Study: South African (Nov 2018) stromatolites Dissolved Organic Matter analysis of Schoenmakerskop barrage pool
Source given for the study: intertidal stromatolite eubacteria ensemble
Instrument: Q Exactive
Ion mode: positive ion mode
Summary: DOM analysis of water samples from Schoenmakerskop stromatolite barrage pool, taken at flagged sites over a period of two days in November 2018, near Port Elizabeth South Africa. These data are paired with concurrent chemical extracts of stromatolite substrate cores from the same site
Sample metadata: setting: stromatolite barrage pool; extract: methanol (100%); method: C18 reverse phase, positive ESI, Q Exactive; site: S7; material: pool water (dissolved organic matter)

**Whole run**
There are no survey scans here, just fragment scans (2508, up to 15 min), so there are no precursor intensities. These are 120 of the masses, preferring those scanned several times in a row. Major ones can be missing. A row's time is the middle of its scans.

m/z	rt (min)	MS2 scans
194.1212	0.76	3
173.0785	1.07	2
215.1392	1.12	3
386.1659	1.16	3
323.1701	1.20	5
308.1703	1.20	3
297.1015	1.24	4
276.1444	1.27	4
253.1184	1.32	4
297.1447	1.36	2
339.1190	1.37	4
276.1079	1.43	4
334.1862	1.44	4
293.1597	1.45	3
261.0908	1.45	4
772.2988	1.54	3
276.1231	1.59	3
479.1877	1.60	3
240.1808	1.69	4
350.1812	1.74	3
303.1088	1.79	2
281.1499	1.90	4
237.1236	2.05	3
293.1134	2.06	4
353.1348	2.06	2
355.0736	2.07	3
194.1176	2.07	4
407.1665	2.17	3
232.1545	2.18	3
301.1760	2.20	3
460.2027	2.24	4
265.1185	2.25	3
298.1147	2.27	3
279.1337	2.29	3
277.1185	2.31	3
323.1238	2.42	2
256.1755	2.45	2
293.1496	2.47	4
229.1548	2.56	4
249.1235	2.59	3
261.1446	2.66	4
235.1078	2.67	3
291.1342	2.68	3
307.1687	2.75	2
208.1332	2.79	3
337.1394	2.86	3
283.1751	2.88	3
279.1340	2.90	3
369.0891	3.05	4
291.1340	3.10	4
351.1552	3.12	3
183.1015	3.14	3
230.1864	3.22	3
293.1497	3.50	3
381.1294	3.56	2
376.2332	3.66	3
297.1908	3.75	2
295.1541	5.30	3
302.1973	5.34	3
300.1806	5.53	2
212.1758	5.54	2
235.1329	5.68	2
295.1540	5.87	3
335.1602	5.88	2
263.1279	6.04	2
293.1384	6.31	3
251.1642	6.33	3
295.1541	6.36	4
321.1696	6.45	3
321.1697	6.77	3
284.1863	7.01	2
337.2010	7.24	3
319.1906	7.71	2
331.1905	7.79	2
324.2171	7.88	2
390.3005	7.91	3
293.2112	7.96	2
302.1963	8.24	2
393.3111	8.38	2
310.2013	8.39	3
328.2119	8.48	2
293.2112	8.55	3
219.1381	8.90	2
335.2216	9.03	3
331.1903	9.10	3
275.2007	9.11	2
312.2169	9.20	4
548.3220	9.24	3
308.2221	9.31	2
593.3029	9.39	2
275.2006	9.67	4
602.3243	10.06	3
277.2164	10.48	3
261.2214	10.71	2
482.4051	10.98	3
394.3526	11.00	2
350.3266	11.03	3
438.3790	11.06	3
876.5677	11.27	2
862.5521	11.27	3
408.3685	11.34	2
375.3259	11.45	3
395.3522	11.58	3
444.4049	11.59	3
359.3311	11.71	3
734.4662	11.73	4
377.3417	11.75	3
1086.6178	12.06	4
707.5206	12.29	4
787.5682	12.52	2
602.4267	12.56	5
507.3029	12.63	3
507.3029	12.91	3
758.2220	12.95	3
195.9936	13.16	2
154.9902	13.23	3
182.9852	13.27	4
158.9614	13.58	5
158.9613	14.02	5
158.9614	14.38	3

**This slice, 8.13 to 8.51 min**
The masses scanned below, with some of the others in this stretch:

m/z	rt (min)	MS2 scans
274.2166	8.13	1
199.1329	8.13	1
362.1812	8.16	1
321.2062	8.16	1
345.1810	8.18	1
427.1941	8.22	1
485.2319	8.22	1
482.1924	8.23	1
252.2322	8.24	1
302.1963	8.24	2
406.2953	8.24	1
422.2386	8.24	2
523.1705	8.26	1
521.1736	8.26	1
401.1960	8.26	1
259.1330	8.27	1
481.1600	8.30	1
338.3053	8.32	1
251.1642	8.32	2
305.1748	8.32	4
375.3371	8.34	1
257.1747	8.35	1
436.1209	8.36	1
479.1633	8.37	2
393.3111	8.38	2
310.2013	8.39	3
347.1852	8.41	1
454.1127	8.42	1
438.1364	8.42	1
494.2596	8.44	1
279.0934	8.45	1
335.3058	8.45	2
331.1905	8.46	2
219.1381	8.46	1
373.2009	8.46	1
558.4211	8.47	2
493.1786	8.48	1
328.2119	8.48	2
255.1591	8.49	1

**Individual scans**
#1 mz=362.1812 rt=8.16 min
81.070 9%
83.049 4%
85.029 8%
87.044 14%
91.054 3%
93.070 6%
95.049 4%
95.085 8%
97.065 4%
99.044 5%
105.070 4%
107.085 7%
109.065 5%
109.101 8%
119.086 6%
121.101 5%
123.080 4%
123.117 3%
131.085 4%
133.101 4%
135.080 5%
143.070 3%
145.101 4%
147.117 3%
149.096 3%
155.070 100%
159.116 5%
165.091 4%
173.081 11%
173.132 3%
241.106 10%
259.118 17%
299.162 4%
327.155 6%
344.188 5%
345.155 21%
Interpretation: [M+NH4]+ of C16H24O8; best candidate, uncertain: CC1CC(=O)OC(C)CC(=O)OC(C)CC(=O)OC(C)CC(=O)O1. (p = 0.51).
Annotated peaks: 345.155 C16H25O8+ (NH3 lost) | 259.118 C12H19O6+ (C4H9NO2 lost) | 173.081 C8H13O4+ (C8H15NO4 lost) | 165.091 C10H13O2+ (C6H15NO6 lost) | 159.116 C12H15+ | 155.070 C8H11O3+ | 131.085 C10H11+ | 119.086 C9H11+ | 109.101 C8H13+ | 109.065 C7H9O+ | 107.085 C8H11+ | 105.070 C8H9+ | 99.044 C5H7O2+ | 95.085 C7H11+ | 95.049 C6H7O+ | 93.070 C7H9+ | 87.044 C4H7O2+ | 85.029 C4H5O2+ | 81.070 C6H9+
Possible structures for C16H24O8 [M+NH4]+ (probability): CC1CC(=O)OC(C)CC(=O)OC(C)CC(=O)OC(C)CC(=O)O1, p=51% | other, p=49%

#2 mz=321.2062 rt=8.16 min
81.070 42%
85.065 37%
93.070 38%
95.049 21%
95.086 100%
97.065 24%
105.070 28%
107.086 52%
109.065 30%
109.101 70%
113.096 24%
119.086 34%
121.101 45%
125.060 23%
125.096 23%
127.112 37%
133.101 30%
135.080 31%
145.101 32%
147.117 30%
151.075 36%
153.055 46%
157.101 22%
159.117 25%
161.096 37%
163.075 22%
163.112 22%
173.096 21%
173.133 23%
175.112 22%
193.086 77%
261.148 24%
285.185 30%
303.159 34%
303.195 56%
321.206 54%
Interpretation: C19H29O4+; most likely C19H28O4 as [M+H]+. No structure assigned. (p = 0.77).
Annotated peaks: 321.206 C19H29O4+ (precursor) | 303.195 C19H27O3+ (H2O lost) | 285.185 C19H25O2+ (2 H2O lost) | 261.148 C16H21O3+ (C3H8O lost) | 193.086 C11H13O3+ (C8H16O lost) | 175.112 C12H15O+ (C7H14O3 lost) | 173.133 C13H17+ (C6H12O4 lost) | 173.096 C12H13O+ (C7H16O3 lost) | 163.112 C11H15O+ (C8H14O3 lost) | 163.075 C10H11O2+ (C9H18O2 lost) | 161.096 C11H13O+ (C8H16O3 lost) | 159.117 C12H15+ (C7H14O4 lost) | 157.101 C12H13+ (C7H16O4 lost) | 153.055 C8H9O3+ (C11H20O lost) | 151.075 C9H11O2+ (C10H18O2 lost) | 147.117 C11H15+ (C8H14O4 lost) | 127.112 C8H15O+ (C11H14O3 lost) | 125.096 C8H13O+ (C11H16O3 lost) | 125.060 C7H9O2+ (C12H20O2 lost) | 119.086 C9H11+ | 113.096 C7H13O+ | 109.101 C8H13+ | 109.065 C7H9O+ | 107.086 C8H11+ | 105.070 C8H9+ | 97.065 C6H9O+ | 95.086 C7H11+ | 95.049 C6H7O+ | 93.070 C7H9+ | 85.065 C5H9O+ | 81.070 C6H9+

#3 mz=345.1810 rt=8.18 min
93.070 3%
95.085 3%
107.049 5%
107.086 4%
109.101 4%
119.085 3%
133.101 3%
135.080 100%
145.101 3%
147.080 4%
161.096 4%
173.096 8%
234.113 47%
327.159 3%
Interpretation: Ion formula C19H25N2O4+; adduct and structure open. (p = 0.97).
Annotated peaks: 234.113 C13H16NO3+ (C6H9NO lost) | 173.096 C12H13O+ (C7H12N2O3 lost) | 161.096 C11H13O+ (C8H12N2O3 lost) | 107.049 C7H7O+

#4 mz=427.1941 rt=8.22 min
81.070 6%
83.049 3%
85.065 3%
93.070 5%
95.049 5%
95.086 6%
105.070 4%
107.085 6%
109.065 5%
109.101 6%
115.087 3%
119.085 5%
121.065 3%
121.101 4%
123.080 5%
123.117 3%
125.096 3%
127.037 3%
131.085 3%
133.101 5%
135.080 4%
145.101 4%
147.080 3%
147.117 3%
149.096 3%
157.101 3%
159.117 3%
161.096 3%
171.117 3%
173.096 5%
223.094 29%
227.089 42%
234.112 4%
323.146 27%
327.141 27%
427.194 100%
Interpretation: Tentative composition C19H32NaO9+. Another ion of the same compound would help confirm this. (p = 0.65).
Annotated peaks: 427.194 C19H32NaO9+ (precursor) | 327.141 C14H24NaO7+ (C5H8O2 lost) | 323.146 C15H24NaO6+ (C4H8O3 lost) | 227.089 C9H16NaO5+ | 223.094 C10H16NaO4+ | 173.096 C12H13O+ | 171.117 C13H15+ | 161.096 C11H13O+ | 159.117 C12H15+ | 157.101 C12H13+ | 149.096 C10H13O+ | 147.117 C11H15+ | 147.080 C10H11O+ | 131.085 C10H11+ | 127.037 C4H8NaO3+ | 125.096 C8H13O+ | 123.117 C9H15+ | 121.065 C8H9O+ | 119.085 C9H11+ | 109.101 C8H13+ | 109.065 C7H9O+ | 107.085 C8H11+ | 105.070 C8H9+ | 95.086 C7H11+ | 95.049 C6H7O+ | 93.070 C7H9+ | 85.065 C5H9O+ | 83.049 C5H7O+ | 81.070 C6H9+

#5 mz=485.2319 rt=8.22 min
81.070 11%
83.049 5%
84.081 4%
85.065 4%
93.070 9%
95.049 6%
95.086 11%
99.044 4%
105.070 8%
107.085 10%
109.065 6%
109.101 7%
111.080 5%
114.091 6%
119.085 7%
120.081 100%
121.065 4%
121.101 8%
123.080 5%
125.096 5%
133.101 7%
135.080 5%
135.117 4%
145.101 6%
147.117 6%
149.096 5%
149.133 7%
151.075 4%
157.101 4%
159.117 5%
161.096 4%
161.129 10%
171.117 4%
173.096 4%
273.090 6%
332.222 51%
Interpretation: Ranked ion formulas (unconfirmed): C23H37N2O7S+, score 0.69. If C23H37N2O7S+: fragment formulas: 332.222 C20H30NO3+, 273.090 C11H17N2O4S+, 173.096 C12H13O+, 171.117 C13H15+, 161.129 C7H17N2O2+, 161.096 C11H13O+, 159.117 C12H15+, 157.101 C12H13+, 151.075 C9H11O2+, 149.133 C11H17+, 149.096 C10H13O+, 147.117 C11H15+, 135.117 C10H15+, 125.096 C8H13O+, 120.081 C8H10N+, 119.085 C9H11+, 114.091 C6H12NO+, 111.080 C7H11O+, 109.101 C8H13+, 109.065 C7H9O+, 107.085 C8H11+, 105.070 C8H9+, 99.044 C5H7O2+, 95.086 C7H11+, 95.049 C6H7O+, 93.070 C7H9+, 85.065 C5H9O+, 84.081 C5H10N+, 83.049 C5H7O+, 81.070 C6H9+.

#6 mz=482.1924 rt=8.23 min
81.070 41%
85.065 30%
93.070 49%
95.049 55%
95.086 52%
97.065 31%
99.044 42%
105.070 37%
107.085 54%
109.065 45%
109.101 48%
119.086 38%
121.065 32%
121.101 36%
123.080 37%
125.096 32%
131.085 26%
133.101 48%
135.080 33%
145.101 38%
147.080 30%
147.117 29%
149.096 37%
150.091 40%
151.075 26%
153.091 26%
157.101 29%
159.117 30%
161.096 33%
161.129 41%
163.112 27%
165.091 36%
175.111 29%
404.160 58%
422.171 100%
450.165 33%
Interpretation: Losses from the precursor: C2H4O2 to 422.171. Low-mass fragments fit 165.091 C10H13O2+, 163.112 C11H15O+, 161.129 C7H17N2O2+, 159.117 C12H15+, 157.101 C12H13+, 151.075 C9H11O2+, 150.091 C9H12NO+, 149.096 C10H13O+, 147.117 C11H15+, 131.085 C10H11+, 125.096 C8H13O+, 121.065 C8H9O+, 119.086 C9H11+, 109.101 C8H13+, 109.065 C7H9O+, 107.085 C8H11+, 105.070 C8H9+, 99.044 C5H7O2+, 97.065 C6H9O+, 95.086 C7H11+, 95.049 C6H7O+, 93.070 C7H9+, 85.065 C5H9O+, 81.070 C6H9+. Ranked ion formulas (unconfirmed): C25H28N3O7+, score 0.47.

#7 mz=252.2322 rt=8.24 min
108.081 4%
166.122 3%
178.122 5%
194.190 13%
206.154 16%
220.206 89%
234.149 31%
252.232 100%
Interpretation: Ion formula C16H30NO+; adduct and structure open. (p = 0.99).
Annotated peaks: 252.232 C16H30NO+ (precursor) | 220.206 C15H26N+ (CH4O lost) | 194.190 C13H24N+ (C3H6O lost) | 108.081 C7H10N+ (C9H20O lost)

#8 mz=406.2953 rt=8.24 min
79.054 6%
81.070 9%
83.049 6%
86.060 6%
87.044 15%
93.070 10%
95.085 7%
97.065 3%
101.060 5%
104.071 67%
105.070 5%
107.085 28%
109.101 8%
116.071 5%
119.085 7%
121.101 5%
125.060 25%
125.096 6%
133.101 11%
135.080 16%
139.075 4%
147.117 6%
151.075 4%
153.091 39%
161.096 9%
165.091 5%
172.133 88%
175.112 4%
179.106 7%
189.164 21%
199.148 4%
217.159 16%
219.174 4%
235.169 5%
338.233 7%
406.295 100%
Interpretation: Ion formula C24H40NO4+; adduct and structure open. (p = 0.97). Likely class: Prenol lipids.
Annotated peaks: 406.295 C24H40NO4+ (precursor) | 338.233 C19H32NO4+ (C5H8 lost) | 235.169 C15H23O2+ (C9H17NO2 lost) | 219.174 C15H23O+ (C9H17NO3 lost) | 217.159 C15H21O+ (C9H19NO3 lost) | 199.148 C15H19+ | 189.164 C14H21+ | 179.106 C11H15O2+ | 175.112 C12H15O+ | 172.133 C9H18NO2+ | 165.091 C10H13O2+ | 161.096 C11H13O+ | 153.091 C9H13O2+ | 151.075 C9H11O2+ | 147.117 C11H15+ | 139.075 C8H11O2+ | 125.096 C8H13O+ | 125.060 C7H9O2+ | 119.085 C9H11+ | 116.071 C5H10NO2+ | 109.101 C8H13+ | 107.085 C8H11+ | 105.070 C8H9+ | 104.071 C4H10NO2+ | 101.060 C5H9O2+ | 95.085 C7H11+ | 93.070 C7H9+ | 87.044 C4H7O2+ | 86.060 C4H8NO+ | 83.049 C5H7O+ | 81.070 C6H9+ | 79.054 C6H7+

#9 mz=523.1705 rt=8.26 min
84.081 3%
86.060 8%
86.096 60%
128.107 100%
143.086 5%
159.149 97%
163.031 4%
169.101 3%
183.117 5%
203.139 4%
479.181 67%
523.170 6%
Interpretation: Losses from the precursor: CO2 to 479.181. Low-mass fragments fit 159.149 C8H19N2O+, 128.107 C7H14NO+, 86.096 C5H12N+, 86.060 C4H8NO+. Often a marker: 86.096 (leucine or isoleucine immonium); isomers are possible. Ranked ion formulas (unconfirmed): C27H27N2O9+, score 0.14.

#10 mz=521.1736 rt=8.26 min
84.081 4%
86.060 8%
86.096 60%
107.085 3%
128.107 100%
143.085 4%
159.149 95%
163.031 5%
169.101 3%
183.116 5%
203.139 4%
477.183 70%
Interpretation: Losses from the precursor: CO2 to 477.183. Low-mass fragments fit 159.149 C8H19N2O+, 128.107 C7H14NO+, 86.096 C5H12N+, 86.060 C4H8NO+. Often a marker: 86.096 (leucine or isoleucine immonium); isomers are possible. Ranked ion formulas (unconfirmed): C28H29N2O6S+, score 0.10.

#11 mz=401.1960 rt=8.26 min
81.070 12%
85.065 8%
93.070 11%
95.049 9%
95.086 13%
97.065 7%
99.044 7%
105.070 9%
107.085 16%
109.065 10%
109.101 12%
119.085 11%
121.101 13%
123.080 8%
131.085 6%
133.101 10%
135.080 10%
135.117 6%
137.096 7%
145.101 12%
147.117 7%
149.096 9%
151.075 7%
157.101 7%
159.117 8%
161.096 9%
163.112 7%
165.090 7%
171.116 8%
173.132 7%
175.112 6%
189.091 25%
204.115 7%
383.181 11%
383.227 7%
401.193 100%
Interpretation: Ranked ion formulas (unconfirmed): C23H29O6+, score 0.87. If C23H29O6+: fragments: 189.091 C12H13O2+, 175.112 C12H15O+, 173.132 C13H17+, 171.116 C13H15+, 165.090 C10H13O2+, 163.112 C11H15O+, 161.096 C11H13O+, 159.117 C12H15+, 157.101 C12H13+, 151.075 C9H11O2+, 149.096 C10H13O+, 147.117 C11H15+, 137.096 C9H13O+, 135.117 C10H15+, 131.085 C10H11+, 119.085 C9H11+, 109.101 C8H13+, 109.065 C7H9O+, 107.085 C8H11+, 105.070 C8H9+, 99.044 C5H7O2+, 97.065 C6H9O+, 95.086 C7H11+, 95.049 C6H7O+, 93.070 C7H9+, 85.065 C5H9O+, 81.070 C6H9+.

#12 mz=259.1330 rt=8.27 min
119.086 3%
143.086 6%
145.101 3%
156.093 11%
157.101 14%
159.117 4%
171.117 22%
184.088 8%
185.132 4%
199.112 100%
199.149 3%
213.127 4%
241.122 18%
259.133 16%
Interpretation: Ion formula C16H19O3+; adduct and structure open. (p = 1.00).
Annotated peaks: 259.133 C16H19O3+ (precursor) | 241.122 C16H17O2+ (H2O lost) | 213.127 C15H17O+ (CH2O2 lost) | 199.112 C14H15O+ (C2H4O2 lost) | 171.117 C13H15+ (C3H4O3 lost) | 159.117 C12H15+ (C4H4O3 lost) | 157.101 C12H13+ (C4H6O3 lost) | 156.093 C12H12+• | 143.086 C11H11+ (C5H8O3 lost)

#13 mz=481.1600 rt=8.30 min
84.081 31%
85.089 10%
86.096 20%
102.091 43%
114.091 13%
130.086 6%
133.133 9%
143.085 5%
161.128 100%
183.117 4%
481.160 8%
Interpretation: Low-mass fragments fit 161.128 C7H17N2O2+, 133.133 C6H17N2O+, 130.086 C6H12NO2+, 114.091 C6H12NO+, 102.091 C5H12NO+, 86.096 C5H12N+, 84.081 C5H10N+. Often a marker: 86.096 (leucine or isoleucine immonium), 84.081 (lysine or pipecolate immonium); isomers are possible. Ranked ion formulas (unconfirmed): C25H25N2O8+, score 0.19.

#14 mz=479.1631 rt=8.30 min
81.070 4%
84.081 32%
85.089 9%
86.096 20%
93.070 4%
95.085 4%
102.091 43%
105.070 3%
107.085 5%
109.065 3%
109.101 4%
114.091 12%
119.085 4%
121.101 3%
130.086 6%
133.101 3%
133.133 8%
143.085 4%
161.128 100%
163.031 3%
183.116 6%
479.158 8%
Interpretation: Low-mass fragments fit 161.128 C7H17N2O2+, 133.133 C6H17N2O+, 130.086 C6H12NO2+, 114.091 C6H12NO+, 102.091 C5H12NO+, 86.096 C5H12N+, 84.081 C5H10N+. Often a marker: 86.096 (leucine or isoleucine immonium), 84.081 (lysine or pipecolate immonium); isomers are possible. Ranked ion formulas (unconfirmed): C26H27N2O5S+, score 0.12.

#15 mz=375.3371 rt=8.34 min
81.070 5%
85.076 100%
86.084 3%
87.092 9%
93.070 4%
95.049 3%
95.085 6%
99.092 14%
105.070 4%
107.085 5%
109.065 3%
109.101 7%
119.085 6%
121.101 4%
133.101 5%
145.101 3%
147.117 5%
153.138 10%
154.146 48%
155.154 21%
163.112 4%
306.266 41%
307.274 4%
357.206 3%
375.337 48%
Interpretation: Tentative composition C24H43N2O+. (p = 0.58).
Annotated peaks: 375.337 C24H43N2O+ (precursor) | 306.266 C19H34N2O+• | 155.154 C9H19N2+ | 153.138 C9H17N2+ | 147.117 C11H15+ | 119.085 C9H11+ | 109.101 C8H13+ | 107.085 C8H11+ | 105.070 C8H9+ | 99.092 C5H11N2+ | 95.085 C7H11+ | 93.070 C7H9+ | 87.092 C4H11N2+ | 85.076 C4H9N2+ | 81.070 C6H9+

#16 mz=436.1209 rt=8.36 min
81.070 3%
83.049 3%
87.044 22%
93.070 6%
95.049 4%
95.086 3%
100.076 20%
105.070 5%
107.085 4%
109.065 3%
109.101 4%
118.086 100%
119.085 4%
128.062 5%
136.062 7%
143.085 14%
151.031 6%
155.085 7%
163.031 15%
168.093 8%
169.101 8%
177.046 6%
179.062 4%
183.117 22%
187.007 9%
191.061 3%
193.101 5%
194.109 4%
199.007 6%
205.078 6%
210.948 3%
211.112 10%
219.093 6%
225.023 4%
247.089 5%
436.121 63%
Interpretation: Low-mass fragments fit 169.101 C13H13+, 155.085 C12H11+, 143.085 C11H11+, 136.062 C5H6N5+, 118.086 C5H12NO2+, 100.076 C5H10NO+, 93.070 C7H9+, 87.044 C4H7O2+. Ranked ion formulas (unconfirmed): C19H23ClN5O3S+, score 0.30.

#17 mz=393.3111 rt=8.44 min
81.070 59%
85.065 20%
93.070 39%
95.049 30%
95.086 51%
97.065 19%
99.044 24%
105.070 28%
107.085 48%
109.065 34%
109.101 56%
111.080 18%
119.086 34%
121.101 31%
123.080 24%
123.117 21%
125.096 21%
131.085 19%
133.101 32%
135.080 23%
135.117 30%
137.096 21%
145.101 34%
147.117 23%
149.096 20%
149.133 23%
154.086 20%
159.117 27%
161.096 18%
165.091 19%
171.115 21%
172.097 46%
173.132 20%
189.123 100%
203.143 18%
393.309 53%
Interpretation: Ranked ion formulas (unconfirmed): C23H41N2O3+, score 0.87. The first would be C23H40N2O3 as [M+H]+. If C23H41N2O3+: assigned product ions: 203.143 C14H19O+, 189.123 C8H17N2O3+, 173.132 C13H17+, 172.097 C8H14NO3+, 165.091 C10H13O2+, 161.096 C11H13O+, 159.117 C12H15+, 154.086 C8H12NO2+, 149.133 C11H17+, 149.096 C10H13O+, 147.117 C11H15+, 137.096 C9H13O+, 135.117 C10H15+, 131.085 C10H11+, 125.096 C8H13O+, 123.117 C9H15+, 119.086 C9H11+, 111.080 C7H11O+, 109.101 C8H13+, 109.065 C7H9O+, 107.085 C8H11+, 105.070 C8H9+, 99.044 C5H7O2+, 97.065 C6H9O+, 95.086 C7H11+, 95.049 C6H7O+, 93.070 C7H9+, 85.065 C5H9O+, 81.070 C6H9+.

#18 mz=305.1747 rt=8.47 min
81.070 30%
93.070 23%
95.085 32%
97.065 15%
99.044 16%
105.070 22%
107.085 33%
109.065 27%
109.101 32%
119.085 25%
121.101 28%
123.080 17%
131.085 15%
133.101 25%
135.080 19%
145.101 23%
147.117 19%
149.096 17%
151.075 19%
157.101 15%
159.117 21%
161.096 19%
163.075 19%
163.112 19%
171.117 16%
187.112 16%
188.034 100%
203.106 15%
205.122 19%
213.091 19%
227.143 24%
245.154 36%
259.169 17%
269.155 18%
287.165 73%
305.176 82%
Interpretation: Ion formula C18H25O4+; adduct and structure open. A better scan would help confirm this. (p = 0.95).
Annotated peaks: 305.176 C18H25O4+ (precursor) | 259.169 C17H23O2+ (CH2O2 lost) | 245.154 C16H21O2+ (C2H4O2 lost) | 227.143 C16H19O+ (C2H6O3 lost) | 205.122 C13H17O2+ (C5H8O2 lost) | 203.106 C13H15O2+ (C5H10O2 lost) | 187.112 C13H15O+ (C5H10O3 lost) | 171.117 C13H15+ (C5H10O4 lost) | 163.112 C11H15O+ (C7H10O3 lost) | 163.075 C10H11O2+ (C8H14O2 lost) | 161.096 C11H13O+ (C7H12O3 lost) | 159.117 C12H15+ (C6H10O4 lost) | 157.101 C12H13+ (C6H12O4 lost) | 151.075 C9H11O2+ (C9H14O2 lost) | 149.096 C10H13O+ (C8H12O3 lost) | 147.117 C11H15+ (C7H10O4 lost) | 131.085 C10H11+ (C8H14O4 lost) | 119.085 C9H11+ (C9H14O4 lost) | 109.101 C8H13+ (C10H12O4 lost) | 109.065 C7H9O+ (C11H16O3 lost) | 107.085 C8H11+ (C10H14O4 lost) | 105.070 C8H9+ | 99.044 C5H7O2+ | 97.065 C6H9O+ | 95.085 C7H11+ | 93.070 C7H9+ | 81.070 C6H9+

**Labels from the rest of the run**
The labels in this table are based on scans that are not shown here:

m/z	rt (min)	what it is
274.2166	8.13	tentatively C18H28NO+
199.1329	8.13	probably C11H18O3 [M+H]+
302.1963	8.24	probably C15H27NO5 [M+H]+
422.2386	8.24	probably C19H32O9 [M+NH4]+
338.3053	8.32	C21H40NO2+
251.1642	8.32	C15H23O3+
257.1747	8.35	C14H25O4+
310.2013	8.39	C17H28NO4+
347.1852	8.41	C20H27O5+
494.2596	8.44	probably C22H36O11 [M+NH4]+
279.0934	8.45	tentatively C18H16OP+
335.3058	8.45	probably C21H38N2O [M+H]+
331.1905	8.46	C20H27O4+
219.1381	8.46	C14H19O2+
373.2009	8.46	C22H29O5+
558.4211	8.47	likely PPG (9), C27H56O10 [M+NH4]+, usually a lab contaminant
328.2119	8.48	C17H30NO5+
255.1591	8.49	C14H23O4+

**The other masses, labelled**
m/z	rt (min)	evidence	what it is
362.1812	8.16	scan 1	tentatively CC1CC(=O)OC(C)CC(=O)OC(C)CC(=O)OC(C)CC(=O)O1, C16H24O8 [M+NH4]+
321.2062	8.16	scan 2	probably C19H28O4 [M+H]+
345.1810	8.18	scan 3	C19H25N2O4+
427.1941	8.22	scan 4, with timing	probably [M+Na]+ of the molecule that gives 422.2386 (C19H32O9)
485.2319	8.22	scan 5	not assigned
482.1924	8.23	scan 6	not assigned
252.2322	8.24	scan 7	C16H30NO+
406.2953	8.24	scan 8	C24H40NO4+
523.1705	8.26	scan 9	not assigned
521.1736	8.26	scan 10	not assigned
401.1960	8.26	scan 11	not assigned
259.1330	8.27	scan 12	C16H19O3+
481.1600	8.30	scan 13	not assigned
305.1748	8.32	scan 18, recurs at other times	probably C18H25O4+ (perhaps background, or a peak's tail)
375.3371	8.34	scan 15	tentatively C24H43N2O+
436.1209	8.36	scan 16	not assigned
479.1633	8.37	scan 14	not assigned
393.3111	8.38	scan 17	not assigned
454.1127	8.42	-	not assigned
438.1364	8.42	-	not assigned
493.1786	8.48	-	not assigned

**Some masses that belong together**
- At 8.24 min, 2 masses probably come from one molecule, C19H32O9: 422.2386 [M+NH4]+ and 427.1941 [M+Na]+.